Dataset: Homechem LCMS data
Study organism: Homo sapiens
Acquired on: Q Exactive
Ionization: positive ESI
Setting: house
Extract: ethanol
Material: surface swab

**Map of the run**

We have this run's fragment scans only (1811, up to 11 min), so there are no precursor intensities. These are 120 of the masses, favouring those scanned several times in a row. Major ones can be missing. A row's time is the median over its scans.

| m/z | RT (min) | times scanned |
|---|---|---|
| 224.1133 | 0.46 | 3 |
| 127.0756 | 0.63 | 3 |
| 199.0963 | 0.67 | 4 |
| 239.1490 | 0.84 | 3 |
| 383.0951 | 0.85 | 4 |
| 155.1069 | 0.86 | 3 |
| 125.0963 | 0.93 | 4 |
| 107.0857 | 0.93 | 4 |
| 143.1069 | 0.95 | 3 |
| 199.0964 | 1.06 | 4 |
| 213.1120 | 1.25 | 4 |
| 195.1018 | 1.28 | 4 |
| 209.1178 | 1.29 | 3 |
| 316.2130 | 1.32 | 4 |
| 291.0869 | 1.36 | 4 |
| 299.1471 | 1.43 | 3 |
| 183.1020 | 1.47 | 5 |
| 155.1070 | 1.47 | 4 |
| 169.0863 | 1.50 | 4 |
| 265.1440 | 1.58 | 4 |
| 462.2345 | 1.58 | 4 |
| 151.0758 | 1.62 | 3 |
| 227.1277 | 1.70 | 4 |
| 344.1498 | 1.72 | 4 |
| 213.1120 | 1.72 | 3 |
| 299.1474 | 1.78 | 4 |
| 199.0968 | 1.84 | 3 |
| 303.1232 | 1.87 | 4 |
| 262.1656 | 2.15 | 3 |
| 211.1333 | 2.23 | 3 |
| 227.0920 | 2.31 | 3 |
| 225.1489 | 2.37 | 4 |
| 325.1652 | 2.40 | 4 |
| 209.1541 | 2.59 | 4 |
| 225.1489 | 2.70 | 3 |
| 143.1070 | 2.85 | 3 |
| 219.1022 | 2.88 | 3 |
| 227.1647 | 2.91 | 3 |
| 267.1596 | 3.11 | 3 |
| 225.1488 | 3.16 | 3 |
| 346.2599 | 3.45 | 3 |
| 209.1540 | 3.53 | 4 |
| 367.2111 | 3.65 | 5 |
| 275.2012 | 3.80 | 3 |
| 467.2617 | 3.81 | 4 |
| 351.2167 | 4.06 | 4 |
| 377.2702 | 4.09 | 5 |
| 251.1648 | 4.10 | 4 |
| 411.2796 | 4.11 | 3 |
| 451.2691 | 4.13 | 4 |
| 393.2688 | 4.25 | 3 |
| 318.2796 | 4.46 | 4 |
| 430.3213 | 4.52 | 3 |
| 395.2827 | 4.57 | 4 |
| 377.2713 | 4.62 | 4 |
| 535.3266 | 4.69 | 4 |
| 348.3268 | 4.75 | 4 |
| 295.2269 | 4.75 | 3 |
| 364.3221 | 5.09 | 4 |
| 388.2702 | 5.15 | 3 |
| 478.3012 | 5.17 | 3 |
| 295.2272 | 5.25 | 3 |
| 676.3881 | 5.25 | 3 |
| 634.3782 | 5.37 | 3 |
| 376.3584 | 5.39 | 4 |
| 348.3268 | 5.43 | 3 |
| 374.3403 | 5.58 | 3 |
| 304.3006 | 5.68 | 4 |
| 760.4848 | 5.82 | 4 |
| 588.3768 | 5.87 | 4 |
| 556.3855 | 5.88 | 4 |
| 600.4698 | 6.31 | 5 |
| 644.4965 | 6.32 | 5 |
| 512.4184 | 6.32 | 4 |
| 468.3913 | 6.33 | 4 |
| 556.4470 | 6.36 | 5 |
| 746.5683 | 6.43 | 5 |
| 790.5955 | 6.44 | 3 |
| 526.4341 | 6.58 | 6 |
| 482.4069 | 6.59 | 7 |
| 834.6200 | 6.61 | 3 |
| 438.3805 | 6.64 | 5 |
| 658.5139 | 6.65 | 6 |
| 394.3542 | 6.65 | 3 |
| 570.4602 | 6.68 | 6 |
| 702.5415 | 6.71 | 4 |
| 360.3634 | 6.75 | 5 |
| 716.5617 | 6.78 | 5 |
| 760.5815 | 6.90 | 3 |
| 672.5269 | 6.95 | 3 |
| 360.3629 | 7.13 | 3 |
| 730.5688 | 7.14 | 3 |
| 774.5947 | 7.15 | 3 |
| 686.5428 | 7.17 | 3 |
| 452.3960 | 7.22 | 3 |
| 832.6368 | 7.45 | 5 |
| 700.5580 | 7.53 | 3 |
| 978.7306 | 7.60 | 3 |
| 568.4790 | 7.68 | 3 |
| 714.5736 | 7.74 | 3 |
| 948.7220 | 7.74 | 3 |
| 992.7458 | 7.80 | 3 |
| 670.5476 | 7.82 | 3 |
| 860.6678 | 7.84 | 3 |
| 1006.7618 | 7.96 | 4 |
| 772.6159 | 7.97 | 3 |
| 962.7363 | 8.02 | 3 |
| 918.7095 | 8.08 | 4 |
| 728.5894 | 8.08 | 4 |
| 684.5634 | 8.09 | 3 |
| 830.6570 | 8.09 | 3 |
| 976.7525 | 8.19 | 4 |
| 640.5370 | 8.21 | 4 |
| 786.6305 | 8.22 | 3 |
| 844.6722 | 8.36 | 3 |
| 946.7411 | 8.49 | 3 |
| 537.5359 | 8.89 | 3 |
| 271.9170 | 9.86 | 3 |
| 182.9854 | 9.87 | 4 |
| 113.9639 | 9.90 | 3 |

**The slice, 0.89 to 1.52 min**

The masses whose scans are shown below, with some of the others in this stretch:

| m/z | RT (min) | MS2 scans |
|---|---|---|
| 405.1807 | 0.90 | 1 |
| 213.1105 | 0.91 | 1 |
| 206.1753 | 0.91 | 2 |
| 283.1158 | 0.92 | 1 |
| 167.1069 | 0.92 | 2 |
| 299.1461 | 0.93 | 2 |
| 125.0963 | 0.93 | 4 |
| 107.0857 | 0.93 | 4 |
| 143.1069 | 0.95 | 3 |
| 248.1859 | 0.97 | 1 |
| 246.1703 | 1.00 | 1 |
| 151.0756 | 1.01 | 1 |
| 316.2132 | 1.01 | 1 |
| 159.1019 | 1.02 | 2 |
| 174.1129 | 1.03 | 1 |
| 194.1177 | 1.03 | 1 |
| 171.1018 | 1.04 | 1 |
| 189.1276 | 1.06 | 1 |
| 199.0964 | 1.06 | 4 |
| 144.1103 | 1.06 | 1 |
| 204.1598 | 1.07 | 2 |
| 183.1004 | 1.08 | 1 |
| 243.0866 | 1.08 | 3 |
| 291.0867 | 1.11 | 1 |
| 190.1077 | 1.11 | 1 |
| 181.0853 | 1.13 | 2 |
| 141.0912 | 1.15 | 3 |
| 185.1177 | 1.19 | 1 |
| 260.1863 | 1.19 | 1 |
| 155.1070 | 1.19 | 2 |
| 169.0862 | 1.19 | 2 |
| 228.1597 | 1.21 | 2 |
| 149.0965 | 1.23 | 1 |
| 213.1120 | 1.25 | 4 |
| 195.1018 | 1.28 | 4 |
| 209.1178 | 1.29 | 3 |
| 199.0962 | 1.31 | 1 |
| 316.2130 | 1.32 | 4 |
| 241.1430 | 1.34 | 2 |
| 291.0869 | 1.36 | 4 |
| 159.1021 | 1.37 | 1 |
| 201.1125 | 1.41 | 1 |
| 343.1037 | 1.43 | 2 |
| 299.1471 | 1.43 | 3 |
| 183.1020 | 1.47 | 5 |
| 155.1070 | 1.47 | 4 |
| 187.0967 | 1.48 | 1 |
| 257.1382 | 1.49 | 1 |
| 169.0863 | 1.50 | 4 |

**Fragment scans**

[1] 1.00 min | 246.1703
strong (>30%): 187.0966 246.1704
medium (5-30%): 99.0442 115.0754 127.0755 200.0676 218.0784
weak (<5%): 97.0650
C12H24NO4+; most likely C12H24NO4 as [M]+. No structure assigned. Estimated probability 0.90.
Peaks:
  97.0650 = C6H9O+
  99.0442 = C5H7O2+
  115.0754 = C6H11O2+
  127.0755 = C7H11O2+
  187.0966 = C9H15O4+ (loss of C3H9N)
  246.1704 = C12H24NO4+ precursor

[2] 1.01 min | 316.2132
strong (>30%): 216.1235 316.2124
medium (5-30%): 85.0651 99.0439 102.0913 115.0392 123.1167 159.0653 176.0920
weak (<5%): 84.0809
[M+H]+ of C16H29NO5; best candidate, uncertain: COC(=O)CCC(=O)OCCN1C(C)(C)CC(O)CC1(C)C. Estimated probability 0.66.
Possible structures for C16H29NO5 [M+H]+ (probability):
  COC(=O)CCC(=O)OCCN1C(C)(C)CC(O)CC1(C)C (0.66)
  C=C(CC(=O)OC)OOCCN1C(C)(C)CC(O)CC1(C)C (0.06)
  COC(=O)CCC(=O)OCCN1C(C)(C)CCC(O)C1(C)C (0.03)
  not listed (0.25)
Peaks:
  84.0809 = C5H10N+
  85.0651 = C5H9O+
  99.0439 = C5H7O2+
  102.0913 = C5H12NO+
  115.0392 = C5H7O3+
  123.1167 = C9H15+
  159.0653 = C7H11O4+
  176.0920 = C7H14NO4+
  216.1235 = C10H18NO4+
  316.2124 = C16H30NO5+ precursor

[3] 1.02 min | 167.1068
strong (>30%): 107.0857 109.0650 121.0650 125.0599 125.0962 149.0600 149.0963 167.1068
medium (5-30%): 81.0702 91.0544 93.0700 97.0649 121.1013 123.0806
C10H15O2+; most likely C10H14O2 as [M+H]+. No structure assigned. Estimated probability 0.84.
Peaks:
  81.0702 = C6H9+ (loss of C4H6O2)
  91.0544 = C7H7+ (loss of C3H8O2)
  93.0700 = C7H9+ (loss of C3H6O2)
  97.0649 = C6H9O+ (loss of C4H6O)
  107.0857 = C8H11+ (loss of C2H4O2)
  109.0650 = C7H9O+ (loss of C3H6O)
  121.0650 = C8H9O+ (loss of C2H6O)
  121.1013 = C9H13+ (loss of CH2O2)
  123.0806 = C8H11O+ (loss of C2H4O)
  125.0599 = C7H9O2+ (loss of C3H6)
  125.0962 = C8H13O+ (loss of C2H2O)
  149.0963 = C10H13O+ (loss of H2O)
  167.1068 = C10H15O2+ precursor

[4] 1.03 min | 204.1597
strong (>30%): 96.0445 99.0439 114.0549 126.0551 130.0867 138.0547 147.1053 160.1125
Best ion formula, uncertain: C10H22NO3+.

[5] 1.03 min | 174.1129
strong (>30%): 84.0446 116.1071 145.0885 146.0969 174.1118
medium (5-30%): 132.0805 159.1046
C8H16NO3+; most likely C8H15NO3 as [M+H]+. No structure assigned.

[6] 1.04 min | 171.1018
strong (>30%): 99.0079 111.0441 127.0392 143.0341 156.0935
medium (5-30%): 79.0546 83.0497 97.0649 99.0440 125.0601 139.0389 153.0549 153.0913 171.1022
C9H15O3+; most likely C9H14O3 as [M+H]+. No structure assigned. Estimated probability 0.82.
Possible structures for C9H14O3 [M+H]+ (probability):
  4-hydroxybut-2-enyl 2-methylbut-2-enoate, CC=C(C)C(=O)OCC=CCO (0.16)
  4-hydroxybut-2-enyl 3-methylbut-2-enoate, CC(C)=CC(=O)OCC=CCO (0.07)
  2-(Diethoxymethyl)furan, CCOC(OCC)c1ccco1 (0.04)
  not listed (0.73)
Peaks:
  79.0546 = C6H7+ (loss of C3H8O3)
  83.0497 = C5H7O+ (loss of C4H8O2)
  97.0649 = C6H9O+ (loss of C3H6O2)
  99.0079 = C4H3O3+ (loss of C5H12)
  99.0440 = C5H7O2+ (loss of C4H8O)
  111.0441 = C6H7O2+ (loss of C3H8O)
  125.0601 = C7H9O2+ (loss of C2H6O)
  127.0392 = C6H7O3+ (loss of C3H8)
  153.0913 = C9H13O2+ (loss of H2O)
  171.1022 = C9H15O3+ precursor

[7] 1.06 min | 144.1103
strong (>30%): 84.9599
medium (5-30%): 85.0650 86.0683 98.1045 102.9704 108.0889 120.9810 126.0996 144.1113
Ion formula C8H15O2+; adduct and structure open. What was isolated is the M+1 isotope of that ion.

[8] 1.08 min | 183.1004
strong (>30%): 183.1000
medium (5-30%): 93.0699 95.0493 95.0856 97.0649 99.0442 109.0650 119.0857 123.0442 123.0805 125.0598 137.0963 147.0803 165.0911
Neutral losses: 2 H2O to 147.0803. Low-mass fragments fit 137.0963 C9H13O+, 125.0598 C7H9O2+, 123.0805 C8H11O+, 123.0442 C7H7O2+, 119.0857 C9H11+, 109.0650 C7H9O+, 99.0442 C5H7O2+, 97.0649 C6H9O+, 95.0856 C7H11+, 95.0493 C6H7O+, 93.0699 C7H9+.

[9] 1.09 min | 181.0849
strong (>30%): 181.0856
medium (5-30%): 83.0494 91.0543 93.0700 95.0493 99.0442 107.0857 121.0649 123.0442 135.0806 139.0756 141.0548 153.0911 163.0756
Low-mass fragments fit 141.0548 C7H9O3+, 135.0806 C9H11O+, 123.0442 C7H7O2+, 121.0649 C8H9O+, 107.0857 C8H11+, 99.0442 C5H7O2+, 95.0493 C6H7O+, 93.0700 C7H9+, 91.0543 C7H7+, 83.0494 C5H7O+.

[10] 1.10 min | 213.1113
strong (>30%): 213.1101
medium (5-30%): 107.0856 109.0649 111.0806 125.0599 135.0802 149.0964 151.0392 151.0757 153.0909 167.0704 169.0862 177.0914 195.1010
Neutral losses: H2O to 195.1010, C2H6O to 167.0704, C2H4O2 to 153.0909. Low-mass fragments fit 149.0964 C10H13O+, 125.0599 C7H9O2+, 111.0806 C7H11O+, 109.0649 C7H9O+, 107.0856 C8H11+.

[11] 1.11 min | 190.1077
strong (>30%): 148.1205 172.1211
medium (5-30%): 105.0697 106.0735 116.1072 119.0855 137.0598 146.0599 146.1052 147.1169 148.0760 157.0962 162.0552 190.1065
Best ion formula, uncertain: C8H16NO4+. This scan alone may not settle the call. Some main peaks are unassigned, so the spectrum may be mixed.

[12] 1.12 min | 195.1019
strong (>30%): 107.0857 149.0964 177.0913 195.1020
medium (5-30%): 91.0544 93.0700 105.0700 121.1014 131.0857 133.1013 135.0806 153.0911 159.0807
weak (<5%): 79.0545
Ion formula C11H15O3+; adduct and structure open. Estimated probability 1.00.
Peaks:
  79.0545 = C6H7+
  91.0544 = C7H7+
  93.0700 = C7H9+
  105.0700 = C8H9+ (loss of C3H6O3)
  107.0857 = C8H11+ (loss of C3H4O3)
  121.1014 = C9H13+ (loss of C2H2O3)
  131.0857 = C10H11+ (loss of CH2O2 + H2O)
  133.1013 = C10H13+ (loss of CH2O3)
  135.0806 = C9H11O+ (loss of C2H4O2)
  149.0964 = C10H13O+ (loss of CH2O2)
  153.0911 = C9H13O2+ (loss of C2H2O)
  159.0807 = C11H11O+ (loss of 2 H2O)
  177.0913 = C11H13O2+ (loss of H2O)
  195.1020 = C11H15O3+ precursor

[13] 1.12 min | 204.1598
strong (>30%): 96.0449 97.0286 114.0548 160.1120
Ion formula C10H22NO3+; adduct and structure open. Estimated probability 0.97.
Peaks:
  96.0449 = C5H6NO+
  97.0286 = C5H5O2+

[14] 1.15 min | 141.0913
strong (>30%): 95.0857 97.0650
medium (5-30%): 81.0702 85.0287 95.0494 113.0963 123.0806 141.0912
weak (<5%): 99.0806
Ion formula C8H13O2+; adduct and structure open. Estimated probability 1.00.
Peaks:
  81.0702 = C6H9+ (loss of C2H4O2)
  85.0287 = C4H5O2+ (loss of C4H8)
  95.0494 = C6H7O+ (loss of C2H6O)
  95.0857 = C7H11+ (loss of CH2O2)
  97.0650 = C6H9O+ (loss of C2H4O)
  99.0806 = C6H11O+ (loss of C2H2O)
  113.0963 = C7H13O+ (loss of CO)
  123.0806 = C8H11O+ (loss of H2O)
  141.0912 = C8H13O2+ precursor

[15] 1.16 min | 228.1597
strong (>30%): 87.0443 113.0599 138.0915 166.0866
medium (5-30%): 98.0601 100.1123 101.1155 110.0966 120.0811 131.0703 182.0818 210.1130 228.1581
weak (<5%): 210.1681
Ion formula C12H22NO3+; adduct and structure open. Estimated probability 0.94.
Peaks:
  87.0443 = C4H7O2+
  98.0601 = C5H8NO+
  100.1123 = C6H14N+
  110.0966 = C7H12N+
  113.0599 = C6H9O2+
  120.0811 = C8H10N+
  131.0703 = C6H11O3+ (loss of C6H11N)
  138.0915 = C8H12NO+ (loss of C4H10O2)
  166.0866 = C9H12NO2+
  228.1581 = C12H22NO3+ precursor

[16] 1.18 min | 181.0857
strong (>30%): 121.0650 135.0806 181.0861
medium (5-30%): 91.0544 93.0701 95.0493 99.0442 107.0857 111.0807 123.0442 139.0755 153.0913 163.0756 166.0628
Ion formula C10H13O3+; adduct and structure open. Estimated probability 1.00.
Peaks:
  91.0544 = C7H7+ (loss of C3H6O3)
  93.0701 = C7H9+ (loss of C3H4O3)
  95.0493 = C6H7O+ (loss of C4H6O2)
  99.0442 = C5H7O2+ (loss of C5H6O)
  107.0857 = C8H11+ (loss of C2H2O3)
  111.0807 = C7H11O+ (loss of C3H2O2)
  121.0650 = C8H9O+ (loss of C2H4O2)
  123.0442 = C7H7O2+ (loss of C3H6O)
  135.0806 = C9H11O+ (loss of CH2O2)
  139.0755 = C8H11O2+ (loss of C2H2O)
  153.0913 = C9H13O2+ (loss of CO)
  163.0756 = C10H11O2+ (loss of H2O)
  166.0628 = C9H10O3+•
  181.0861 = C10H13O3+ precursor

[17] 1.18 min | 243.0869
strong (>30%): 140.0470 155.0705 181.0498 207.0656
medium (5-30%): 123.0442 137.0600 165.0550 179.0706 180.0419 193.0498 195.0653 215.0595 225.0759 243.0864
C11H15O6+; most likely C11H14O6 as [M+H]+. No structure assigned. Estimated probability 1.00.
Possible structures for C11H14O6 [M+H]+ (probability):
  2,3-dihydroxy-1-(4-hydroxy-3,5-dimethoxyphenyl)propan-1-one, COc1cc(C(=O)C(O)CO)cc(OC)c1O (0.48)
  methyl 2-hydroxy-2-(4-hydroxy-3,5-dimethoxyphenyl)acetate, COC(=O)C(O)c1cc(OC)c(O)c(OC)c1 (0.04)
  not listed (0.48)
Peaks:
  123.0442 = C7H7O2+
  137.0600 = C8H9O2+
  140.0470 = C7H8O3+•
  155.0705 = C8H11O3+ (loss of C3H4O3)
  165.0550 = C9H9O3+ (loss of C2H6O3)
  179.0706 = C10H11O3+ (loss of CH2O2 + H2O)
  180.0419 = C9H8O4+•
  181.0498 = C9H9O4+ (loss of C2H6O2)
  193.0498 = C10H9O4+
  195.0653 = C10H11O4+ (loss of CH4O2)
  207.0656 = C11H11O4+ (loss of 2 H2O)
  225.0759 = C11H13O5+ (loss of H2O)
  243.0864 = C11H15O6+ precursor

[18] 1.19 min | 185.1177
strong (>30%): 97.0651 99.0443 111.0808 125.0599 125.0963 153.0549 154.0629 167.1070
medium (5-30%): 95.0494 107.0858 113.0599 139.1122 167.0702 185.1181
C10H17O3+; most likely C10H16O3 as [M+H]+. No structure assigned. Estimated probability 0.86.
Peaks:
  95.0494 = C6H7O+ (loss of C4H10O2)
  97.0651 = C6H9O+ (loss of C4H8O2)
  99.0443 = C5H7O2+ (loss of C5H10O)
  107.0858 = C8H11+ (loss of C2H6O3)
  111.0808 = C7H11O+ (loss of C3H6O2)
  113.0599 = C6H9O2+ (loss of C4H8O)
  125.0599 = C7H9O2+ (loss of C3H8O)
  125.0963 = C8H13O+ (loss of C2H4O2)
  139.1122 = C9H15O+ (loss of CH2O2)
  167.1070 = C10H15O2+ (loss of H2O)
  185.1181 = C10H17O3+ precursor

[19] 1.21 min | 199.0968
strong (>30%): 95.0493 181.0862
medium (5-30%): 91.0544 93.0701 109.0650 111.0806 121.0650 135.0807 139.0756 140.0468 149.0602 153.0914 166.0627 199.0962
C10H15O4+; most likely C10H14O4 as [M+H]+. No structure assigned. Estimated probability 0.91.
Peaks:
  91.0544 = C7H7+
  93.0701 = C7H9+
  95.0493 = C6H7O+
  109.0650 = C7H9O+ (loss of C3H6O3)
  111.0806 = C7H11O+ (loss of C3H4O3)
  121.0650 = C8H9O+ (loss of C2H6O3)
  135.0807 = C9H11O+ (loss of CH2O2 + H2O)
  139.0756 = C8H11O2+ (loss of C2H4O2)
  140.0468 = C7H8O3+•
  149.0602 = C9H9O2+
  153.0914 = C9H13O2+ (loss of CH2O2)
  166.0627 = C9H10O3+•
  181.0862 = C10H13O3+ (loss of H2O)
  199.0962 = C10H15O4+ precursor

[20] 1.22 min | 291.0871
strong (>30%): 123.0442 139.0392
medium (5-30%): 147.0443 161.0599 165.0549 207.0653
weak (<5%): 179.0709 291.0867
epicatechin, C15H14O6, [M+H]+, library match (level 2). SMILES c1c(O)cc(O)c2c1OC(c1ccc(O)c(O)c1)C(O)C2 Could also be 3`,4,4`,5,7-Pentahydroxyflavan (Oc1cc(O)c2c(c1)OC(c1ccc(O)c(O)c1)CC2O).
Peaks:
  123.0442 = C7H7O2+
  139.0392 = C7H7O3+
  147.0443 = C9H7O2+
  161.0599 = C10H9O2+
  165.0549 = C9H9O3+
  179.0709 = C10H11O3+
  207.0653 = C11H11O4+ (loss of C4H4O2)
  291.0867 = C15H15O6+ precursor

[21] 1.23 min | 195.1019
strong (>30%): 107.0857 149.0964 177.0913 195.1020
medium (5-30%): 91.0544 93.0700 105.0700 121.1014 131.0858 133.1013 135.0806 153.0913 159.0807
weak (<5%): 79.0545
Ion formula C11H15O3+; adduct and structure open. Estimated probability 1.00.
Peaks:
  79.0545 = C6H7+
  91.0544 = C7H7+
  93.0700 = C7H9+
  105.0700 = C8H9+ (loss of C3H6O3)
  107.0857 = C8H11+ (loss of C3H4O3)
  121.1014 = C9H13+ (loss of C2H2O3)
  131.0858 = C10H11+ (loss of CH2O2 + H2O)
  133.1013 = C10H13+ (loss of CH2O3)
  135.0806 = C9H11O+ (loss of C2H4O2)
  149.0964 = C10H13O+ (loss of CH2O2)
  153.0913 = C9H13O2+ (loss of C2H2O)
  159.0807 = C11H11O+ (loss of 2 H2O)
  177.0913 = C11H13O2+ (loss of H2O)
  195.1020 = C11H15O3+ precursor

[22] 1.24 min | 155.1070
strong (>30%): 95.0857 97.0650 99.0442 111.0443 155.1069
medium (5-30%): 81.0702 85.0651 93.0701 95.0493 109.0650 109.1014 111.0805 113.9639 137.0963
Ion formula C9H15O2+; adduct and structure open. Estimated probability 1.00.
Peaks:
  81.0702 = C6H9+ (loss of C3H6O2)
  85.0651 = C5H9O+ (loss of C4H6O)
  93.0701 = C7H9+ (loss of C2H6O2)
  95.0493 = C6H7O+ (loss of C3H8O)
  95.0857 = C7H11+ (loss of C2H4O2)
  97.0650 = C6H9O+ (loss of C3H6O)
  99.0442 = C5H7O2+ (loss of C4H8)
  109.0650 = C7H9O+ (loss of C2H6O)
  109.1014 = C8H13+ (loss of CH2O2)
  111.0443 = C6H7O2+ (loss of C3H8)
  111.0805 = C7H11O+ (loss of C2H4O)
  137.0963 = C9H13O+ (loss of H2O)
  155.1069 = C9H15O2+ precursor

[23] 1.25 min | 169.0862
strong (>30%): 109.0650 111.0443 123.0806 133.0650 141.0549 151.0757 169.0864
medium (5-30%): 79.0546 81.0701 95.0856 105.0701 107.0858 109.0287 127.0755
Ion formula C9H13O3+; adduct and structure open. Estimated probability 1.00.
Peaks:
  79.0546 = C6H7+ (loss of C3H6O3)
  81.0701 = C6H9+ (loss of C3H4O3)
  95.0856 = C7H11+ (loss of C2H2O3)
  105.0701 = C8H9+ (loss of CH2O2 + H2O)
  107.0858 = C8H11+ (loss of CH2O3)
  109.0287 = C6H5O2+ (loss of C3H8O)
  109.0650 = C7H9O+ (loss of C2H4O2)
  111.0443 = C6H7O2+ (loss of C3H6O)
  123.0806 = C8H11O+ (loss of CH2O2)
  127.0755 = C7H11O2+ (loss of C2H2O)
  133.0650 = C9H9O+ (loss of 2 H2O)
  141.0549 = C7H9O3+ (loss of C2H4)
  151.0757 = C9H11O2+ (loss of H2O)
  169.0864 = C9H13O3+ precursor

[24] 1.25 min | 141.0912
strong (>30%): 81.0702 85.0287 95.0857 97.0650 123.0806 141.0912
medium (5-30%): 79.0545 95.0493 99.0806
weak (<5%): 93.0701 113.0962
Ion formula C8H13O2+; adduct and structure open. Estimated probability 1.00.
Possible structures (probability):
  3-(oxan-2-yl)propanoic acid, O=C(O)CCC1CCCCO1 as [M+H-H2O]+ (0.11)
  Dimedone, CC1(C)CC(=O)CC(=O)C1 as [M+H]+ (0.10)
  5-(1-hydroxy-2-methylpropyl)oxolan-2-one, CC(C)C(O)C1CCC(=O)O1 as [M+H-H2O]+ (0.06)
  not listed (0.73)
Peaks:
  79.0545 = C6H7+ (loss of C2H6O2)
  81.0702 = C6H9+ (loss of C2H4O2)
  85.0287 = C4H5O2+ (loss of C4H8)
  93.0701 = C7H9+ (loss of CH4O2)
  95.0493 = C6H7O+ (loss of C2H6O)
  95.0857 = C7H11+ (loss of CH2O2)
  97.0650 = C6H9O+ (loss of C2H4O)
  99.0806 = C6H11O+ (loss of C2H2O)
  113.0962 = C7H13O+ (loss of CO)
  123.0806 = C8H11O+ (loss of H2O)
  141.0912 = C8H13O2+ precursor

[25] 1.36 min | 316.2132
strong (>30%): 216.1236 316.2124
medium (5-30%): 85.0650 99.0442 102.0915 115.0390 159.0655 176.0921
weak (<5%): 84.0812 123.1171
[M+H]+ of C16H29NO5; best candidate, uncertain: COC(=O)CCC(=O)OCCN1C(C)(C)CC(O)CC1(C)C. Estimated probability 0.66.
Possible structures for C16H29NO5 [M+H]+ (probability):
  COC(=O)CCC(=O)OCCN1C(C)(C)CC(O)CC1(C)C (0.66)
  C=C(CC(=O)OC)OOCCN1C(C)(C)CC(O)CC1(C)C (0.06)
  COC(=O)CCC(=O)OCCN1C(C)(C)CCC(O)C1(C)C (0.03)
  not listed (0.25)
Peaks:
  84.0812 = C5H10N+
  85.0650 = C5H9O+
  99.0442 = C5H7O2+
  102.0915 = C5H12NO+
  115.0390 = C5H7O3+
  123.1171 = C9H15+
  159.0655 = C7H11O4+
  176.0921 = C7H14NO4+
  216.1236 = C10H18NO4+
  316.2124 = C16H30NO5+ precursor

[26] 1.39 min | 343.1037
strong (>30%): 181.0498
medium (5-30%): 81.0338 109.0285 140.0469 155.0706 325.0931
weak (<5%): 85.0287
Tentatively COc1cc(C(=O)OCC2OC(O)C(O)C(O)C2O)cc(OC)c1O or a related isomer (C15H20O10, [M+H-H2O]+). Estimated probability 0.59.
Peaks:
  81.0338 = C5H5O+
  85.0287 = C4H5O2+
  109.0285 = C6H5O2+
  140.0469 = C7H8O3+•
  155.0706 = C8H11O3+
  181.0498 = C9H9O4+
  325.0931 = C15H17O8+ (loss of H2O)

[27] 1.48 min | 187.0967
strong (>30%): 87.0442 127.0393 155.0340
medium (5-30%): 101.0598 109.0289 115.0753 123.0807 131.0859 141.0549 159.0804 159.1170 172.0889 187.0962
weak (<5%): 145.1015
Best ion formula, uncertain: C9H15O4+.

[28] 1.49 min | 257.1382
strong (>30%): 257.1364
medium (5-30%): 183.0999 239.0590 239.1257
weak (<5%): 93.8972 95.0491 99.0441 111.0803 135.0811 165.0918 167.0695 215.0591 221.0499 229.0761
Neutral losses: C6H10O4 to 111.0803. Low-mass fragments fit 165.0918 C10H13O2+, 135.0811 C9H11O+, 111.0803 C7H11O+, 99.0441 C5H7O2+, 95.0491 C6H7O+.

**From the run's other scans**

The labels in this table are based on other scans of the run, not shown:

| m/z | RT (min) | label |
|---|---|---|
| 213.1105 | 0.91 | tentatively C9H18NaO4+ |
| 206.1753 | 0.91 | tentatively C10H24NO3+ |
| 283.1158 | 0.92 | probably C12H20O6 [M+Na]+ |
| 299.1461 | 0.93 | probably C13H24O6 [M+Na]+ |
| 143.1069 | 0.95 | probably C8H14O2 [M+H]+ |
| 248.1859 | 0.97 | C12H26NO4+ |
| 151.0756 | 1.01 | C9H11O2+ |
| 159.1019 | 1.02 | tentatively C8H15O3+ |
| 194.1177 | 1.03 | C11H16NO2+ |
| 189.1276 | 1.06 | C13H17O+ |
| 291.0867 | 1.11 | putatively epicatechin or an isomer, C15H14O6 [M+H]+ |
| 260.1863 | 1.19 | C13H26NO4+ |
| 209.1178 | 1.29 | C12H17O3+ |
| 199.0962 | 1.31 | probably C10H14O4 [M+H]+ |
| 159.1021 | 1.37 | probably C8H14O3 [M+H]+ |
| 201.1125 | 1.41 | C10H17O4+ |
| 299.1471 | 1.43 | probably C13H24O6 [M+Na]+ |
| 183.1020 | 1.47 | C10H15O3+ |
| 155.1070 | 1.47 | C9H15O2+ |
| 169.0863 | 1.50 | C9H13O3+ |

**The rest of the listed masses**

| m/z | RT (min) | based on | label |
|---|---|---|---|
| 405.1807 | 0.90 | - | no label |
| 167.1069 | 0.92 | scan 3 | probably C10H14O2 [M+H]+ |
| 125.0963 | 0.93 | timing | probably [M+H-H2O]+ of the molecule that gives 143.1069 (C8H14O2) |
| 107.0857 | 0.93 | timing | probably [M+H-2H2O]+ of the molecule that gives 143.1069 (C8H14O2) |
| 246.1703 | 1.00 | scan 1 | probably C12H24NO4 [M]+ |
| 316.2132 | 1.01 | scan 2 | tentatively COC(=O)CCC(=O)OCCN1C(C)(C)CC(O)CC1(C)C, C16H29NO5 [M+H]+, usually a lab contaminant |
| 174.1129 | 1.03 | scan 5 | probably C8H15NO3 [M+H]+ |
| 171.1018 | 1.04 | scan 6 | probably C9H14O3 [M+H]+ |
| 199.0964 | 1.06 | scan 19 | probably C10H14O4 [M+H]+ |
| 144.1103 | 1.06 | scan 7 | perhaps an isotope peak of C8H15O2+ |
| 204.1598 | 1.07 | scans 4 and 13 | tentatively C10H22NO3+ |
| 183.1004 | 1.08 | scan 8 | no label |
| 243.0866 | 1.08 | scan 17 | probably C11H14O6 [M+H]+ |
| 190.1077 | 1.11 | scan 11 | tentatively C8H16NO4+ (the spectrum may be mixed) |
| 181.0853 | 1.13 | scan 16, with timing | probably [M+H-H2O]+ of the molecule that gives 199.0964 (C10H14O4) |
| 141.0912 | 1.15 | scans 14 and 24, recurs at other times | C8H13O2+ (perhaps background, or a peak's tail) |
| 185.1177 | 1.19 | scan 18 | probably C10H16O3 [M+H]+ |
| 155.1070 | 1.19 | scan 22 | C9H15O2+ |
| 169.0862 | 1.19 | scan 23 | C9H13O3+ |
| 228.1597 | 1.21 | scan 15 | C12H22NO3+ |
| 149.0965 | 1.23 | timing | probably [M+H-2H2O]+ of the molecule that gives 185.1177 (C10H16O3) |
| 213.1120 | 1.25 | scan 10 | no label |
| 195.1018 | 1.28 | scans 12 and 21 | C11H15O3+ |
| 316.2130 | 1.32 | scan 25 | tentatively COC(=O)CCC(=O)OCCN1C(C)(C)CC(O)CC1(C)C, C16H29NO5 [M+H]+, usually a lab contaminant |
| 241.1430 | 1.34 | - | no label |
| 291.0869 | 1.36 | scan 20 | putatively epicatechin or an isomer, C15H14O6 [M+H]+ |
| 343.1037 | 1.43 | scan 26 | tentatively COc1cc(C(=O)OCC2OC(O)C(O)C(O)C2O)cc(OC)c1O or an isomer, C15H20O10 [M+H-H2O]+ |
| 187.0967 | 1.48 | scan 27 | tentatively C9H15O4+ |
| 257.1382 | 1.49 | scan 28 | no label |

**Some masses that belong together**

- At 0.95 min, 3 masses probably come from one molecule, C8H14O2: 143.1069 [M+H]+, 125.0963 [M+H-H2O]+ and 107.0857 [M+H-2H2O]+.
- At 1.06 min, 2 masses probably come from one molecule, C10H14O4: 199.0964 [M+H]+ and 181.0853 [M+H-H2O]+.
- At 1.19 min, 2 masses probably come from one molecule, C10H16O3: 185.1177 [M+H]+ and 149.0965 [M+H-2H2O]+.